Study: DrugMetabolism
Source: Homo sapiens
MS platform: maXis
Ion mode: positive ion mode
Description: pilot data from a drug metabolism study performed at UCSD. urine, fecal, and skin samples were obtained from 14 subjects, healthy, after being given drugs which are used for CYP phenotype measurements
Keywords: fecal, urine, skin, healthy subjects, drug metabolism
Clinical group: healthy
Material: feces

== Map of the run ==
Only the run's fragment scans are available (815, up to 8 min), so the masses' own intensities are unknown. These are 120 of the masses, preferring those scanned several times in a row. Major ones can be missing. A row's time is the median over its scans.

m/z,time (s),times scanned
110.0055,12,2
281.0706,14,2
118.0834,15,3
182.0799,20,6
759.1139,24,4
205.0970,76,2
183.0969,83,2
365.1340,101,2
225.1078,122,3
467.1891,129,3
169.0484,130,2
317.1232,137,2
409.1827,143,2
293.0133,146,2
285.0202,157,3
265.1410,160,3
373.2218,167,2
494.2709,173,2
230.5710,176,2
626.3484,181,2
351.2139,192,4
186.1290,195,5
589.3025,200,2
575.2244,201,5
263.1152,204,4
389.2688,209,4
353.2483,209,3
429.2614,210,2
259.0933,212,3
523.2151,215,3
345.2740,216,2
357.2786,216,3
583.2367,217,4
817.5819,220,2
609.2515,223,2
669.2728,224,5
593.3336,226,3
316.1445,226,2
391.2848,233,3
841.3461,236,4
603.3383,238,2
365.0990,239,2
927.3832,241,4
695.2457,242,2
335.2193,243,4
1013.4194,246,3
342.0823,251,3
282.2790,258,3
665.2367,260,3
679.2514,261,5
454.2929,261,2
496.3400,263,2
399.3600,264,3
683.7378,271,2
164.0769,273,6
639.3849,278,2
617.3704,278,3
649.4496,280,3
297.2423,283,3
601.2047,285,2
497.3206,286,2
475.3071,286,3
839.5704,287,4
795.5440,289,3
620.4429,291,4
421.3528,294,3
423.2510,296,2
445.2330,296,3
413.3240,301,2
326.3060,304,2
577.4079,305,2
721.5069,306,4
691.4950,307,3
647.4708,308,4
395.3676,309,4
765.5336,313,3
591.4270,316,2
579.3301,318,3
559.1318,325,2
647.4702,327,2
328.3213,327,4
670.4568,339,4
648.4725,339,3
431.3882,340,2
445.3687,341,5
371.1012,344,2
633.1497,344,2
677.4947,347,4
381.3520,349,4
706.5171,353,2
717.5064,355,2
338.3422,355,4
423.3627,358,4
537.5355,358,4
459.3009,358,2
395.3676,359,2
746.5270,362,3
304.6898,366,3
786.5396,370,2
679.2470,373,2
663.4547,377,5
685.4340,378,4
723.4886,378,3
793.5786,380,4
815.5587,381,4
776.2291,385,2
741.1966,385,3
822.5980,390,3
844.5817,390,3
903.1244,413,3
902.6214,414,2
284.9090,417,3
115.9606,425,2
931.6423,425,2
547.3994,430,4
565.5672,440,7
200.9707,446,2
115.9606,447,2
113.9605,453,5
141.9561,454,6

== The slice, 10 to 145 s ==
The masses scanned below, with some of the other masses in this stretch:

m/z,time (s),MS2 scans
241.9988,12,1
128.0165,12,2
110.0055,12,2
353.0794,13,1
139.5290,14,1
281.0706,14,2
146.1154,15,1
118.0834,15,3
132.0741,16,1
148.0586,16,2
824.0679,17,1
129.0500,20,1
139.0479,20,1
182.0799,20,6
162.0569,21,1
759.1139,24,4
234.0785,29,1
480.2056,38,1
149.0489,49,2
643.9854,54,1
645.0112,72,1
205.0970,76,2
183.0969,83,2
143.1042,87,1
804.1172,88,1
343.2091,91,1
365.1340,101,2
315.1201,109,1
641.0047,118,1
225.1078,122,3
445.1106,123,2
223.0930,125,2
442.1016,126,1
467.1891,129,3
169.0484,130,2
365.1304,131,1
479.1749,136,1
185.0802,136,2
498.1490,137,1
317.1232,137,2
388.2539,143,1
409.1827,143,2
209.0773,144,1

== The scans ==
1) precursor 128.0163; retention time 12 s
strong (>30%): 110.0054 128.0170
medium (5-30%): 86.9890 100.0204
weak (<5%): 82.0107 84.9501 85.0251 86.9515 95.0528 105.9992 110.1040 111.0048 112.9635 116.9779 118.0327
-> [M+H]+ of C5H5NOS; best candidate, uncertain: Pyrithione, On1ccccc1=S. Class: Pyridines and derivatives.
Chance of each structure for C5H5NOS [M+H]+:
Pyrithione, On1ccccc1=S: 64%
not listed: 36%
Annotated peaks:
m/z 128.0170 precursor
m/z 110.0054 C5H4NS+ (H2O lost)
m/z 100.0204 C4H6NS+ (CO lost)
m/z 86.9890 C3H3OS+ (C2H3N lost)

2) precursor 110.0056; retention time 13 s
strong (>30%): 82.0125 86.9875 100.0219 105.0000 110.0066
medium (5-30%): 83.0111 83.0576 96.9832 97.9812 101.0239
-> Elutes with scan 1, and together they fit one molecule, C5H5NOS, as [M+H]+ there and [M+H-H2O]+ here. The ion is then C5H4NS+.

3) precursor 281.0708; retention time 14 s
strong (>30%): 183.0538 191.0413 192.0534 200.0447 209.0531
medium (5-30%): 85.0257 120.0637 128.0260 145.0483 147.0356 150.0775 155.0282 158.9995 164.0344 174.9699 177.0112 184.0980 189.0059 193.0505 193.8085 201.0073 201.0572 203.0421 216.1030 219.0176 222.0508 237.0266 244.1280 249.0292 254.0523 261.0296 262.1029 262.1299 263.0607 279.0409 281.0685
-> Losses from the precursor: H2O to 263.0607. Fragments with one fitting formula: 120.0637 C4H10NO3+. Formula: undetermined. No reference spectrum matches.

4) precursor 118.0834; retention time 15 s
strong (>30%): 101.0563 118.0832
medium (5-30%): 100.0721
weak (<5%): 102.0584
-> Losses from the precursor: NH3 to 101.0563, H2O to 100.0721. Formula: undetermined. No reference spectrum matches.

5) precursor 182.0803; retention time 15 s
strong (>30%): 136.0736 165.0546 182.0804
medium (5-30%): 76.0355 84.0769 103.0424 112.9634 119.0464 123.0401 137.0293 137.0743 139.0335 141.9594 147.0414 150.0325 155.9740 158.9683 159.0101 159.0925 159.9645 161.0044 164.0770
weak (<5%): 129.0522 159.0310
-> [M+H]+ of C9H11NO3, probably Tyrosine, NC(Cc1ccc(O)cc1)C(=O)O. A better scan would help confirm this.
Chance of each structure for C9H11NO3 [M+H]+:
Tyrosine, NC(Cc1ccc(O)cc1)C(=O)O: 84%
not listed: 16%
Annotated peaks:
m/z 182.0804 precursor
m/z 165.0546 C9H9O3+ (NH3 lost)
m/z 136.0736 C8H10NO+ tyrosine immonium

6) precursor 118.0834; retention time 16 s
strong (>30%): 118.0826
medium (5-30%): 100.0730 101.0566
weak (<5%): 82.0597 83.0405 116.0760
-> Losses from the precursor: NH3 to 101.0566, H2O to 100.0730. Formula: undetermined. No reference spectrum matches.

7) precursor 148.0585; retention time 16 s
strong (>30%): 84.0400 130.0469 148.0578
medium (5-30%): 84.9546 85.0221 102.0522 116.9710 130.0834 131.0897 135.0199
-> Ion formula probably C3H11NNaO4+. This ion alone may not settle the call.
Annotated peaks:
m/z 148.0578 precursor
m/z 130.0469 C3H9NNaO3+ (H2O lost)
m/z 84.0400 C2H7NNaO+ (CH2O2 + H2O lost)

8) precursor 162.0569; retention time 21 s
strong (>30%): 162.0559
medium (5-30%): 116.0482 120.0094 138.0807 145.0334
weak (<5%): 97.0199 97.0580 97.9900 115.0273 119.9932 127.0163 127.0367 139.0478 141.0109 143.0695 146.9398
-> Composition C6H12NO2S+; not identified further. A better scan would help confirm this.

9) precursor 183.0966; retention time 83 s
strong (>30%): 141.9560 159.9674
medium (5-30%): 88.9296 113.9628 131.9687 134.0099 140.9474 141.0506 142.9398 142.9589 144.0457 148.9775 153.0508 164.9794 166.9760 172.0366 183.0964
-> Reads as inorganic or metal-containing ion. A better scan would help confirm this.

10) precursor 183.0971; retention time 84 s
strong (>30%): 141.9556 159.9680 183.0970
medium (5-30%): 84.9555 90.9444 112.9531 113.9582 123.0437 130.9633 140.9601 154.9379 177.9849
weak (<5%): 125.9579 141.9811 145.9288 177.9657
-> Reads as inorganic or metal-containing ion. A better scan would help confirm this.

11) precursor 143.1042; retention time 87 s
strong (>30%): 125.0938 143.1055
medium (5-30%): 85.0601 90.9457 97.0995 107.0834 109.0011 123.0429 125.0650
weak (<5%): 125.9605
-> Ion formula probably C6H16NaO2+. This ion alone may not settle the call.
Annotated peaks:
m/z 125.0938 C6H14NaO+ (H2O lost)

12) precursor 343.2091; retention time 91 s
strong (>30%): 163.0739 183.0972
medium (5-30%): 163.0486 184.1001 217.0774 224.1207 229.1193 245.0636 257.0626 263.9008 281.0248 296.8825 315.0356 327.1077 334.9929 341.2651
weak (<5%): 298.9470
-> Composition C16H32NaO6+; not identified further. A better scan would help confirm this.
Annotated peaks:
m/z 183.0972 C8H16NaO3+

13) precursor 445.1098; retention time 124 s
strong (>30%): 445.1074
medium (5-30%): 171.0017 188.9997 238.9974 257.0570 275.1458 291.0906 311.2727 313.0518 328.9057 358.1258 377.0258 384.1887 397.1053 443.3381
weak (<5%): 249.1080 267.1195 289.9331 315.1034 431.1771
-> Composition C20H22NaO10+; not identified further. This ion alone may not settle the call.

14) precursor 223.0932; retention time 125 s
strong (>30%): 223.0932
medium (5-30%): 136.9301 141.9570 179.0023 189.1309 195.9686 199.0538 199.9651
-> Ion formula probably C10H16NaO4+. A better scan would help confirm this.

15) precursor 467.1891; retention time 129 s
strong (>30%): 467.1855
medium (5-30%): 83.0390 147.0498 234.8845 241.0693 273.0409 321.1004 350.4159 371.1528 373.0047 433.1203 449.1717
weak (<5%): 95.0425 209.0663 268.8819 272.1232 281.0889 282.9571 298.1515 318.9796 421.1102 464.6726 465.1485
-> Ion formula probably C21H32NaO10+. This ion alone may not settle the call.

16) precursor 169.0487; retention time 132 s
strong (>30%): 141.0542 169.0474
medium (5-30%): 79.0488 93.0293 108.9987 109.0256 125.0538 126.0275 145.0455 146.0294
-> [M+H]+ of C8H8O4; best candidate, uncertain: 2,6-Dimethoxyquinone, COC1=CC(=O)C=C(OC)C1=O.

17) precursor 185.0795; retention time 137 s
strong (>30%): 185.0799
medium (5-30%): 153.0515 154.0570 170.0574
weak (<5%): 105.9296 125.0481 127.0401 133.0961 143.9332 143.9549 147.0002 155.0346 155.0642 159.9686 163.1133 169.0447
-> Ion formula probably C9H13O4+. May be an in-source fragment.

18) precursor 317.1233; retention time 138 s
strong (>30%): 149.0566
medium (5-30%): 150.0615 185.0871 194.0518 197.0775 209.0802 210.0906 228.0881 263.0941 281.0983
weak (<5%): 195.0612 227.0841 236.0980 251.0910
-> Composition C14H21O8+; not identified further. A better scan would help confirm this. Some main peaks are unassigned, so the spectrum may be mixed.

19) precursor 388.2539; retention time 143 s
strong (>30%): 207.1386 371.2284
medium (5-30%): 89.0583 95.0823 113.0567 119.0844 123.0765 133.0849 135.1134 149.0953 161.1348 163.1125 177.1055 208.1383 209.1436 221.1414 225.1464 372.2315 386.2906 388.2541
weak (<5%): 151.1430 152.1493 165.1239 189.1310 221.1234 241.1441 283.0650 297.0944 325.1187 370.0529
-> [M+NH4]+ of C16H34O9, probably Octaethylene glycol, OCCOCCOCCOCCOCCOCCOCCOCCO. Class: Organooxygen compounds. A better scan would help confirm this.
Chance of each structure for C16H34O9 [M+NH4]+:
Octaethylene glycol, OCCOCCOCCOCCOCCOCCOCCOCCO: 85%
not listed: 15%
Annotated peaks:
m/z 388.2541 precursor
m/z 371.2284 C16H35O9+ (NH3 lost)
m/z 241.1441 C13H21O4+
m/z 225.1464 C13H21O3+
m/z 207.1386 C13H19O2+
m/z 163.1125 C11H15O+
m/z 149.0953 C10H13O+
m/z 133.0849 C6H13O3+ (piece *CCOCCOCCO)
m/z 119.0844 C9H11+
m/z 89.0583 C4H9O2+ (piece *CCOCCO)

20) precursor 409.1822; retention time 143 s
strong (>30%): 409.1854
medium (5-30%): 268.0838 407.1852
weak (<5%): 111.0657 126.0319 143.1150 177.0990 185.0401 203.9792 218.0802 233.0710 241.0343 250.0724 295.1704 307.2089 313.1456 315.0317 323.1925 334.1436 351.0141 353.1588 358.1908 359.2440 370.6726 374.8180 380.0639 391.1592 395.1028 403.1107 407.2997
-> Appears at about the same time as scan 19, and together they fit one molecule, C16H34O9, as [M+NH4]+ there and [M+K]+ here. The ion is then C16H34KO9+.

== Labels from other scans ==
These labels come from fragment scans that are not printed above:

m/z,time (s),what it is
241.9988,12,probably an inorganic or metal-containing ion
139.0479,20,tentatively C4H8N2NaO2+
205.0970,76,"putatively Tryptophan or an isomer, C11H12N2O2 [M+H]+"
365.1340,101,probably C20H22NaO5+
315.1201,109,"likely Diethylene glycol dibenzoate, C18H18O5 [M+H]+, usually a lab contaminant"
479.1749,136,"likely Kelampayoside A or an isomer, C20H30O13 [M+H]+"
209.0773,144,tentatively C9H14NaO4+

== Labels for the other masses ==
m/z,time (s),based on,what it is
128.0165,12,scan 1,"tentatively Pyrithione, C5H5NOS [M+H]+"
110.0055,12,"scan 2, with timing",probably [M+H-H2O]+ of the molecule that gives 128.0165 (tentatively Pyrithione)
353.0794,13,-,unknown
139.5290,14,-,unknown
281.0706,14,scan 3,unknown
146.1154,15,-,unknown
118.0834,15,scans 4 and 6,unknown
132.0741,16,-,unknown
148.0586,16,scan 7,tentatively C3H11NNaO4+
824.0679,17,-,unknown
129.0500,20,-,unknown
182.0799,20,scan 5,"likely Tyrosine, C9H11NO3 [M+H]+"
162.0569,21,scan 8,probably C6H12NO2S+
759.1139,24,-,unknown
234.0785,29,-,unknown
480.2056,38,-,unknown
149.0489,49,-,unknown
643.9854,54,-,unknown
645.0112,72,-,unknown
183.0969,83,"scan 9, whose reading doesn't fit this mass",unknown
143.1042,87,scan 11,tentatively C6H16NaO2+
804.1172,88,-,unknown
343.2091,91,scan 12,probably C16H32NaO6+
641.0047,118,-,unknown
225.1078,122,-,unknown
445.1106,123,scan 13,probably C20H22NaO10+
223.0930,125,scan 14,tentatively C10H16NaO4+
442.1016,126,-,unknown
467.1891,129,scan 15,tentatively C21H32NaO10+
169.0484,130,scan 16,"tentatively 2,6-Dimethoxyquinone, C8H8O4 [M+H]+"
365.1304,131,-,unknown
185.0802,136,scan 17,tentatively C9H13O4+
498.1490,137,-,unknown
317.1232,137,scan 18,probably C14H21O8+ (the spectrum may be mixed)
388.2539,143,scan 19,"likely Octaethylene glycol, C16H34O9 [M+NH4]+, usually a lab contaminant"
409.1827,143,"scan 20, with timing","probably [M+K]+ of the molecule that gives 388.2539 (likely Octaethylene glycol), usually a lab contaminant"

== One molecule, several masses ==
- At 12 s, 2 masses probably come from one molecule, tentatively Pyrithione (C5H5NOS): 128.0165 [M+H]+ and 110.0055 [M+H-H2O]+.
- At 143 s, 2 masses probably come from one molecule, likely Octaethylene glycol (C16H34O9), usually a lab contaminant: 388.2539 [M+NH4]+ and 409.1827 [M+K]+.